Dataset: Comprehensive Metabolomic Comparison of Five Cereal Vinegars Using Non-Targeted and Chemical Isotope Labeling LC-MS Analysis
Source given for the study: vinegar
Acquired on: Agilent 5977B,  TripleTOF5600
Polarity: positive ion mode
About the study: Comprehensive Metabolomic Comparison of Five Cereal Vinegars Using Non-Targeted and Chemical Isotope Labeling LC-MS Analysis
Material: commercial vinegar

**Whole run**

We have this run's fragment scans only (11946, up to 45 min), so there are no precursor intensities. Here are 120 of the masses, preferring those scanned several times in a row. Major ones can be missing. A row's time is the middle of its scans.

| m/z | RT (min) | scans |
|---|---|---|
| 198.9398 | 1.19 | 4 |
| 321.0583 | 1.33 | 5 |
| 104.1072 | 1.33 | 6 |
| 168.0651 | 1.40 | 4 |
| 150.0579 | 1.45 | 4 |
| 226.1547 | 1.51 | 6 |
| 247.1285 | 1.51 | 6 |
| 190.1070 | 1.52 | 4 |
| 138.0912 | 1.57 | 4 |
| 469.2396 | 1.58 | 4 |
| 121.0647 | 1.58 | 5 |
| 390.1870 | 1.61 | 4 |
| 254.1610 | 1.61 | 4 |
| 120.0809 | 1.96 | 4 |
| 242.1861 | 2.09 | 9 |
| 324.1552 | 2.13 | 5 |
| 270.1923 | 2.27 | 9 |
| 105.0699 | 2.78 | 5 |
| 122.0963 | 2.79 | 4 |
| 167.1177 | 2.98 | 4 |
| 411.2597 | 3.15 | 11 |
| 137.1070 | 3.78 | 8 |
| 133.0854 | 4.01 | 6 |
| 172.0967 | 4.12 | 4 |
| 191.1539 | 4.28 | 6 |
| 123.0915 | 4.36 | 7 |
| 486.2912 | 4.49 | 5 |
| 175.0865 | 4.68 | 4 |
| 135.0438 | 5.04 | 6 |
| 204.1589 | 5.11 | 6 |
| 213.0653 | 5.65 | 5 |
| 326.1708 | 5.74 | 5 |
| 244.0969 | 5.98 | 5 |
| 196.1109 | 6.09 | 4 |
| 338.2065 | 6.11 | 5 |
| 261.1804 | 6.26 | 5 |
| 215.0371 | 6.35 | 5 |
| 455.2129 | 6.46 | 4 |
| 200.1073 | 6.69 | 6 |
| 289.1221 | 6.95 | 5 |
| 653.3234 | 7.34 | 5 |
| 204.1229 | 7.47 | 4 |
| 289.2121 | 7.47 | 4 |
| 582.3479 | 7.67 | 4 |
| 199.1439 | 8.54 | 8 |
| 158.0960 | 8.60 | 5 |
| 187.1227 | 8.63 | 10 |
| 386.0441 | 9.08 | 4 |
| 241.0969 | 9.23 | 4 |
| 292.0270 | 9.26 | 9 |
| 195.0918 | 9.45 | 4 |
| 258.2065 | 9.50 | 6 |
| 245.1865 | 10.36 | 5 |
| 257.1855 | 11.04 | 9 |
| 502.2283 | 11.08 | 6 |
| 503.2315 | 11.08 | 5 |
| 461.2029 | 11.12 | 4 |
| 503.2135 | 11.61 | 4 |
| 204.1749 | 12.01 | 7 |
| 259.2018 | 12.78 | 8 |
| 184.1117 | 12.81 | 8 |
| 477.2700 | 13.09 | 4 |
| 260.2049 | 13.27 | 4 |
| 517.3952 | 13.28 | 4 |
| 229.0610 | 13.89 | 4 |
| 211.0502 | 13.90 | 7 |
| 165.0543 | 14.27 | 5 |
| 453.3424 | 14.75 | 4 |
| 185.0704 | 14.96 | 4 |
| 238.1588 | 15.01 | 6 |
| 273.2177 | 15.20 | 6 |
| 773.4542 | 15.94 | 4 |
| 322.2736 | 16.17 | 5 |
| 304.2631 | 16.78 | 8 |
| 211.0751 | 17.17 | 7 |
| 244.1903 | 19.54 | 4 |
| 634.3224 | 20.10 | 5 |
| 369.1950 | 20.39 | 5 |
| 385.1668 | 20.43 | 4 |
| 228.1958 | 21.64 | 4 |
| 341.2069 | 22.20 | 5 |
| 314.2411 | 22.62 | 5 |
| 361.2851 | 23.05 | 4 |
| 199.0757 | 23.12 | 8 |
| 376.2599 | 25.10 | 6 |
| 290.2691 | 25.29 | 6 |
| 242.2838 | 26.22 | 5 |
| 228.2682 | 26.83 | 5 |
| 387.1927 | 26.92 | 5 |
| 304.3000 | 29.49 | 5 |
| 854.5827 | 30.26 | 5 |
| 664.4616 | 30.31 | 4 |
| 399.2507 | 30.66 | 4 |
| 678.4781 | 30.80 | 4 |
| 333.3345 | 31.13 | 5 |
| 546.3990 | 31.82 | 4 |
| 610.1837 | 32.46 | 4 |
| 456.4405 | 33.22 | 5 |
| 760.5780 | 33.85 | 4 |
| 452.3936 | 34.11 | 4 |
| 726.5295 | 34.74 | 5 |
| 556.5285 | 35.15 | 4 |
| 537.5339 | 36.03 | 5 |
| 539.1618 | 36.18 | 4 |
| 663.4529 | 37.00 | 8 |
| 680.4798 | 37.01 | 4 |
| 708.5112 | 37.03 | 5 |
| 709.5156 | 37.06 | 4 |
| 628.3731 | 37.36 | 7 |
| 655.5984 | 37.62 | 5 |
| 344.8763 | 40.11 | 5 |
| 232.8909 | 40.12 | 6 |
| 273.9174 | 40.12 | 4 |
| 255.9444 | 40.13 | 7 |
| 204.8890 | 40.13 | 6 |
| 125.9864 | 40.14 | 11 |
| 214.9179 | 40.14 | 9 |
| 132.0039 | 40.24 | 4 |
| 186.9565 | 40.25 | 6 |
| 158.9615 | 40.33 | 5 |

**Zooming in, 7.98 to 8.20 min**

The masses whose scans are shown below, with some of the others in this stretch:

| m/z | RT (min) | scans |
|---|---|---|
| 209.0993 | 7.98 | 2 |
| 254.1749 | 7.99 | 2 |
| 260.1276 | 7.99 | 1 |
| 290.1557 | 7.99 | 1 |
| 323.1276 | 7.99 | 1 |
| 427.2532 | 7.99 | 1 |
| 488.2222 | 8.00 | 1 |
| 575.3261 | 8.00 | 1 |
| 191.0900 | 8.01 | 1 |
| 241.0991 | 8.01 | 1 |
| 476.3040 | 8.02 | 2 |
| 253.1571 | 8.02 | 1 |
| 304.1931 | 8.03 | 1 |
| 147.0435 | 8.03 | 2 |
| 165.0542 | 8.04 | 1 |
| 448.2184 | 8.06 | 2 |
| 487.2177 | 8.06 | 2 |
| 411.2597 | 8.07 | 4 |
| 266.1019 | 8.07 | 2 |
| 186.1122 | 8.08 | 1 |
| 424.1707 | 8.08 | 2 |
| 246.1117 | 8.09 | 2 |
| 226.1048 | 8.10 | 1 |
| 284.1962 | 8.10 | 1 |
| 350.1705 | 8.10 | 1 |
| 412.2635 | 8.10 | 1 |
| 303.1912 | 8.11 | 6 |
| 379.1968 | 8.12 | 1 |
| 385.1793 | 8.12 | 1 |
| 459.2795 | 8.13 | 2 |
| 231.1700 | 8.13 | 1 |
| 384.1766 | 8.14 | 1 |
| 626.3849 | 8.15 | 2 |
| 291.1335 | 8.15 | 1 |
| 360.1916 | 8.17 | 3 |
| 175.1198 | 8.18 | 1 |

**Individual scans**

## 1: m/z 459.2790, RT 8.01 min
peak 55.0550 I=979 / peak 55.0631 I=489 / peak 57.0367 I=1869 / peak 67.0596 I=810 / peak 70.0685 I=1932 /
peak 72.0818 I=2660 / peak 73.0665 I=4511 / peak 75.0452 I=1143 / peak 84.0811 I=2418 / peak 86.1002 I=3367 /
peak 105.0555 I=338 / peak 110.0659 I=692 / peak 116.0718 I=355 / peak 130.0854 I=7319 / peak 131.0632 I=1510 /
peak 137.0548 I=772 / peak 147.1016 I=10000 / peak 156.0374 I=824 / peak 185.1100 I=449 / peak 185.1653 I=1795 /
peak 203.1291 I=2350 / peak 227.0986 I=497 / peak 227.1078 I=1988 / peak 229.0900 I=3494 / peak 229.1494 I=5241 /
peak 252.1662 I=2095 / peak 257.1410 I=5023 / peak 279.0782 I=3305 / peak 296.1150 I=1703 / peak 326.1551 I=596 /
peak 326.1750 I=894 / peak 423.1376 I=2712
Small ions: 84.0811 C5H10N+, 75.0452 C3H7O2+, 72.0818 C4H10N+, 55.0550 C4H7+. Often a marker: 84.0811 (lysine or pipecolate immonium); isomers are possible. No formula scored well. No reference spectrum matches.

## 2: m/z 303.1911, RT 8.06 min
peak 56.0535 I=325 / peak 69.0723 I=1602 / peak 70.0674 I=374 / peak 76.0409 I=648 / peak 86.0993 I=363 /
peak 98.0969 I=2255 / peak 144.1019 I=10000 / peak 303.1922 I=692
Ion C14H27N2O5+, likely [M+H]+ of C14H26N2O5; structure open. Likely class: Carboxylic acids and derivatives.
Assigned peaks: 303.1922 precursor | 144.1019 C7H14NO2+ loss of C7H13NO3 | 98.0969 C6H12N+

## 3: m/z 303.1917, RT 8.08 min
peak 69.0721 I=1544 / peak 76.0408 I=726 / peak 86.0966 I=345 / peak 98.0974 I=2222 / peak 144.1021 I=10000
Ion C14H27N2O5+, likely [M+H]+ of C14H26N2O5; structure open.
Assigned peaks: 144.1021 C7H14NO2+ loss of C7H13NO3 | 98.0974 C6H12N+

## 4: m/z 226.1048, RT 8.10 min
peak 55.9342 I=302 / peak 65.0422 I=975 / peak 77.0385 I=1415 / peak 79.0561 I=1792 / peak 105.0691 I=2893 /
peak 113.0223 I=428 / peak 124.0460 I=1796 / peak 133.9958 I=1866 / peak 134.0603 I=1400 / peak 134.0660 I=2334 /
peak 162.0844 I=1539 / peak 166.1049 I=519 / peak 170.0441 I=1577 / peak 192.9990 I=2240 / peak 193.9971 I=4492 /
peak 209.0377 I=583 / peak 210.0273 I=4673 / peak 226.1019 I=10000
Mass differences fit C4H8 to 170.0441. No formula scored well. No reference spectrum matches.

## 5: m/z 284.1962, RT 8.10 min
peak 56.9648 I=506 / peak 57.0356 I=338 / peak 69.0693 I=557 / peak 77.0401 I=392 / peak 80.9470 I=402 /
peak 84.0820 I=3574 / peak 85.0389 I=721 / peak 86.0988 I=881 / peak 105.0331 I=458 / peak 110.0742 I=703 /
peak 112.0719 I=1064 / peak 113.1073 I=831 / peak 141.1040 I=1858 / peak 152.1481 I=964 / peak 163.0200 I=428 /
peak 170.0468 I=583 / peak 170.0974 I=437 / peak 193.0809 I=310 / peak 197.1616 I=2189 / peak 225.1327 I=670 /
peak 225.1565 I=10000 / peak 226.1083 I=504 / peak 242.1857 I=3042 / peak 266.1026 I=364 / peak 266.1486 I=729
Mass differences fit C2H2O to 242.1857. Small ions: 113.1073 C6H13N2+, 85.0389 C3H5N2O+, 84.0820 C5H10N+, 69.0693 C5H9+. Often a marker: 84.0820 (lysine or pipecolate immonium); isomers are possible. No formula scored well. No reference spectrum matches.

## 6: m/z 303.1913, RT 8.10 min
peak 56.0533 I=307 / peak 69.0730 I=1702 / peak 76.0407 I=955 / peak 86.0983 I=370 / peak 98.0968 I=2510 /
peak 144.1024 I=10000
Small ions: 98.0968 C6H12N+. Tentative formulas, best first: C14H27N2O5+ 0.30. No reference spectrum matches.

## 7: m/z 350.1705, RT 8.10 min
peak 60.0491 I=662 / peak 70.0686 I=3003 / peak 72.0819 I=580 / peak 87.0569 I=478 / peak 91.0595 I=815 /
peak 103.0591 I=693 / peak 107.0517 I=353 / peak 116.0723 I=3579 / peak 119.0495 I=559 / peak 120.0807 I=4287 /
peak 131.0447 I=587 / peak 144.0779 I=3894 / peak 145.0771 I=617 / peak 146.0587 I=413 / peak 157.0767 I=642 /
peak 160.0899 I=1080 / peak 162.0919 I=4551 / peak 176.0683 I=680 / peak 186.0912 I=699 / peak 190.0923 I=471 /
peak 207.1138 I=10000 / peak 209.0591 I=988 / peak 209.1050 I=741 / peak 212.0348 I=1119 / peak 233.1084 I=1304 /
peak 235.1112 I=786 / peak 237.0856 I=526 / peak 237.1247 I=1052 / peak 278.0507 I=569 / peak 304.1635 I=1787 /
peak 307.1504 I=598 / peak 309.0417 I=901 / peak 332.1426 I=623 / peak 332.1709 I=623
Tentatively Ser-Phe-Pro, NC(CO)C(=O)NC(Cc1ccccc1)C(=O)N1CCCC1C(=O)O or a related isomer (C17H23N3O5, [M+H]+).
Possible structures for C17H23N3O5 [M+H]+ (probability): 0.42 Ser-Phe-Pro, NC(CO)C(=O)NC(Cc1ccccc1)C(=O)N1CCCC1C(=O)O | 0.05 Phe-Ser-Pro, NC(Cc1ccccc1)C(=O)NC(CO)C(=O)N1CCCC1C(=O)O | 0.53 something else
Assigned peaks: 237.1247 C12H17N2O3+ loss of C5H7NO2 | 233.1084 C16H13N2+ | 209.0591 C14H9O2+ | 207.1138 C11H15N2O2+ loss of C6H9NO3 | 186.0912 C12H12NO+ loss of C5H12N2O4 | 162.0919 C10H12NO+ loss of C7H12N2O4 | 157.0767 C10H9N2+ loss of C7H15NO5 | 145.0771 C9H9N2+ | 144.0779 C5H10N3O2+ | 131.0447 C4H7N2O3+ | 120.0807 C8H10N+ | 119.0495 C8H7O+ | 72.0819 C4H10N+

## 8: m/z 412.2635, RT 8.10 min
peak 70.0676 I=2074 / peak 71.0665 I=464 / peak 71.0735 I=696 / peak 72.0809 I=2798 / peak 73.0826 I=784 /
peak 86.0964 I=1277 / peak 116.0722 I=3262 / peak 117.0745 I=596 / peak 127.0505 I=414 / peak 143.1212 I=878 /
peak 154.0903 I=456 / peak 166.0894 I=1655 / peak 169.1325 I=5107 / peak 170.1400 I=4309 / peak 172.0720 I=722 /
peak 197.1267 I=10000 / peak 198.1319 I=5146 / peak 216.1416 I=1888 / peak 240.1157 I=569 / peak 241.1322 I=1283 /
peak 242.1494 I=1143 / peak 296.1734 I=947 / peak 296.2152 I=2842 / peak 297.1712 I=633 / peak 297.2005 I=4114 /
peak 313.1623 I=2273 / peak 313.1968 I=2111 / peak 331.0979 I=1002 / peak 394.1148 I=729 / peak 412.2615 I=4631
Tentative composition C20H35N4O5+. What was isolated is the M+1 isotope of that ion.

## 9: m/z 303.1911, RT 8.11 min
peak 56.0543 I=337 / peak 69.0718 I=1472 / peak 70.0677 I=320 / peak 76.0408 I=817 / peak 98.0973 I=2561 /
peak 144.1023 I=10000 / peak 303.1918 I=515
Ion C14H27N2O5+, likely [M+H]+ of C14H26N2O5; structure open.
Assigned peaks: 303.1918 precursor | 144.1023 C7H14NO2+ loss of C7H13NO3 | 98.0973 C6H12N+

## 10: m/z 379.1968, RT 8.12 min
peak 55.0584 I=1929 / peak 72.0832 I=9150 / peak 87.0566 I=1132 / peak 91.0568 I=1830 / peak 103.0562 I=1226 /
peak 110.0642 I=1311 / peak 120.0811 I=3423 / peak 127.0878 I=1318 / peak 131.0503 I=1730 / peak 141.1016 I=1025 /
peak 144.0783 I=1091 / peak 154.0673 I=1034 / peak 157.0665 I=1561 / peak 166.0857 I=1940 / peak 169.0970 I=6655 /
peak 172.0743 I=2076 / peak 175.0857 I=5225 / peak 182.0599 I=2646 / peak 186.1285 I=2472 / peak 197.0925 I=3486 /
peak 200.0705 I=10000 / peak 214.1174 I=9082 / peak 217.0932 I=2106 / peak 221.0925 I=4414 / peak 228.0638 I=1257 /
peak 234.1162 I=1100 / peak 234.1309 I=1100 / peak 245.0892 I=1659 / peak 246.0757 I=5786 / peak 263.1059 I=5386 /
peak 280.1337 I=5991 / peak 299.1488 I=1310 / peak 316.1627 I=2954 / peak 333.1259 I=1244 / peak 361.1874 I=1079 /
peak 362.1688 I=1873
Likely Val-Asn-Phe, CC(C)C(N)C(=O)NC(CC(N)=O)C(=O)NC(Cc1ccccc1)C(=O)O or a close isomer (C18H26N4O5, [M+H]+).
Assigned peaks: 361.1874 C18H25N4O4+ loss of H2O | 280.1337 C16H16N4O+• | 263.1059 C16H13N3O+• | 246.0757 C13H12NO4+ loss of C5H15N3O | 245.0892 C8H13N4O5+ loss of C10H14 | 234.1162 C16H14N2+• | 221.0925 C11H13N2O3+ loss of C7H14N2O2 | 217.0932 C7H13N4O4+ loss of C11H14O | 200.0705 C12H10NO2+ loss of C6H17N3O3 | 197.0925 C9H13N2O3+ loss of C9H14N2O2 | 186.1285 C13H16N+ loss of C5H11N3O5 | 182.0599 C12H8NO+ | 169.0970 C8H13N2O2+ | 141.1016 C7H13N2O+ | 131.0503 C9H7O+ | 127.0878 C6H11N2O+ | 120.0811 C8H10N+ | 87.0566 C3H7N2O+

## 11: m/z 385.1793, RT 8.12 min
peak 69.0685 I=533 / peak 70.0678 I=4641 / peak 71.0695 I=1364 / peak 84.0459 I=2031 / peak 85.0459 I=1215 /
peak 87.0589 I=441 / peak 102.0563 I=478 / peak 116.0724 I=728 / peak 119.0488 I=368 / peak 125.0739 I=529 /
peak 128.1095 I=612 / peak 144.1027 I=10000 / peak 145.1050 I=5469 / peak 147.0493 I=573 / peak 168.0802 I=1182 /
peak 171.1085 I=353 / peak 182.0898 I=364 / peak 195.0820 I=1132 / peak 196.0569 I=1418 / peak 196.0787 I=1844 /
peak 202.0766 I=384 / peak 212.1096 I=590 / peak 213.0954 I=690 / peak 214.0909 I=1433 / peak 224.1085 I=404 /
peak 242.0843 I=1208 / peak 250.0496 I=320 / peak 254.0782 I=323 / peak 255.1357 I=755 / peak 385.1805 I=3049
Tentative composition C17H26N3O7+. What was isolated is the M+1 isotope of that ion.

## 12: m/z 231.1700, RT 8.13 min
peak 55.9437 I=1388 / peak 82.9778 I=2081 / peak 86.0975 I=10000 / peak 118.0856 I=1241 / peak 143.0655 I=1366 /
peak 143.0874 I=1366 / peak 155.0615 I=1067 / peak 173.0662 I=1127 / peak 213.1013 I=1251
Ion C11H23N2O3+, likely [M+H]+ of C11H22N2O3; structure open.
Possible structures for C11H22N2O3 [M+H]+ (probability): 0.16 Leucylvaline, CC(C)CC(N)C(=O)NC(C(=O)O)C(C)C | 0.84 something else
Assigned peaks: 118.0856 C5H12NO2+ loss of C6H11NO | 86.0975 C5H12N+ loss of C6H11NO3

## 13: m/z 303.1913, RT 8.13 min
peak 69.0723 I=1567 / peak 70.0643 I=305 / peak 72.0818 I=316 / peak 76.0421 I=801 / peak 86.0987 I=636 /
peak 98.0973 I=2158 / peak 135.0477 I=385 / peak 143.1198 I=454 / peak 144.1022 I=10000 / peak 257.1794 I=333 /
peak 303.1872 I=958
Ion C14H27N2O5+, likely [M+H]+ of C14H26N2O5; structure open. Likely class: Carboxylic acids and derivatives.
Assigned peaks: 144.1022 C7H14NO2+ loss of C7H13NO3 | 98.0973 C6H12N+

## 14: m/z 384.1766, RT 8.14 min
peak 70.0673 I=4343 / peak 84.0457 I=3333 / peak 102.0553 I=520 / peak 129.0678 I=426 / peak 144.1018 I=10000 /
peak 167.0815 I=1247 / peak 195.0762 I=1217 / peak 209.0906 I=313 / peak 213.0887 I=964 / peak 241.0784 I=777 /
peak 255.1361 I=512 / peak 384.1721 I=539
Tentative composition C17H26N3O7+.
Assigned peaks: 255.1361 C12H19N2O4+ loss of C5H7NO3 | 213.0887 C9H13N2O4+ loss of C8H13NO3 | 195.0762 C9H11N2O3+ loss of C8H15NO4 | 167.0815 C8H11N2O2+ | 144.1018 C7H14NO2+ | 102.0553 C4H8NO2+ | 84.0457 C4H6NO+

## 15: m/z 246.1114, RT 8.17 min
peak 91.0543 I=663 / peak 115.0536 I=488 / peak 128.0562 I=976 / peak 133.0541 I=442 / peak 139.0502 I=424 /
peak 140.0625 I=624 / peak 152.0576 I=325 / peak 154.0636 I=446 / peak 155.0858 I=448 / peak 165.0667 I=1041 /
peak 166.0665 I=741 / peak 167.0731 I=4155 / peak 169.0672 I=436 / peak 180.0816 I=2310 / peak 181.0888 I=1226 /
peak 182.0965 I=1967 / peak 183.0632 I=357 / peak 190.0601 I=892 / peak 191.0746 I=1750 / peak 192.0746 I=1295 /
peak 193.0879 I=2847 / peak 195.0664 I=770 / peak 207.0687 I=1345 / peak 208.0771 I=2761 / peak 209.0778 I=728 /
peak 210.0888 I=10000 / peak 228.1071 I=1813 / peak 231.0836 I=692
Ion formula C14H16NO3+; adduct and structure open.

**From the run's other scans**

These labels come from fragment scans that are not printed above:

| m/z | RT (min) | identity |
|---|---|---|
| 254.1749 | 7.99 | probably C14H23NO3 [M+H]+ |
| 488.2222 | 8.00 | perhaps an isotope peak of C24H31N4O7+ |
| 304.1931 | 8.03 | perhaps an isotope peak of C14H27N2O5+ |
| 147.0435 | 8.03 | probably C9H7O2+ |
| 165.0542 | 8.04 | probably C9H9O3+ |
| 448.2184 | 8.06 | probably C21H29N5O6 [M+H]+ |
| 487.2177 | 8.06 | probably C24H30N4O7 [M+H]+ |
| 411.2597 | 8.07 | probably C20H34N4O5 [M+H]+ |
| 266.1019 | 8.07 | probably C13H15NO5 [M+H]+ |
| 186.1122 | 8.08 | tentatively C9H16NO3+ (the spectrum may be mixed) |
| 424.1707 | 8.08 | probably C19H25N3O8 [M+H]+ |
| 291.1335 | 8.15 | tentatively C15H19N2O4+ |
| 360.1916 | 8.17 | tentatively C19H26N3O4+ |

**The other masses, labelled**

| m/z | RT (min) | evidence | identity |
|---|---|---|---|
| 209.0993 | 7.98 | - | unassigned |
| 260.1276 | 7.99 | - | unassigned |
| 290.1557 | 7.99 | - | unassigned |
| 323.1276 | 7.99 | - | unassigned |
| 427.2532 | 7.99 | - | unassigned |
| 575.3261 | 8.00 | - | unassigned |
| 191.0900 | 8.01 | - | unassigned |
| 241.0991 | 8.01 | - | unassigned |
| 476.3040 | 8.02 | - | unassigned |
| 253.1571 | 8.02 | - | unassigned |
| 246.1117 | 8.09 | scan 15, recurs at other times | probably C14H16NO3+ (perhaps background, or a peak's tail) |
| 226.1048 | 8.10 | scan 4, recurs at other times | unassigned (perhaps background, or a peak's tail) |
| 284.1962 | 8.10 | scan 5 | unassigned |
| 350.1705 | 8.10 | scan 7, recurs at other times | tentatively Ser-Phe-Pro or an isomer, C17H23N3O5 [M+H]+ (perhaps background, or a peak's tail) |
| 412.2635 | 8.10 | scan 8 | perhaps an isotope peak of C20H35N4O5+ |
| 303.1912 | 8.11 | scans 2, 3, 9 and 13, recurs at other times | probably C14H26N2O5 [M+H]+ (perhaps background, or a peak's tail) |
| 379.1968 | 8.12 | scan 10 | likely Val-Asn-Phe or an isomer, C18H26N4O5 [M+H]+ |
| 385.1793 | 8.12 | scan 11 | perhaps an isotope peak of C17H26N3O7+ |
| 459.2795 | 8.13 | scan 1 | unassigned |
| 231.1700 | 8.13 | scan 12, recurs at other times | probably C11H22N2O3 [M+H]+ (perhaps background, or a peak's tail) |
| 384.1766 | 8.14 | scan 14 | tentatively C17H26N3O7+ |
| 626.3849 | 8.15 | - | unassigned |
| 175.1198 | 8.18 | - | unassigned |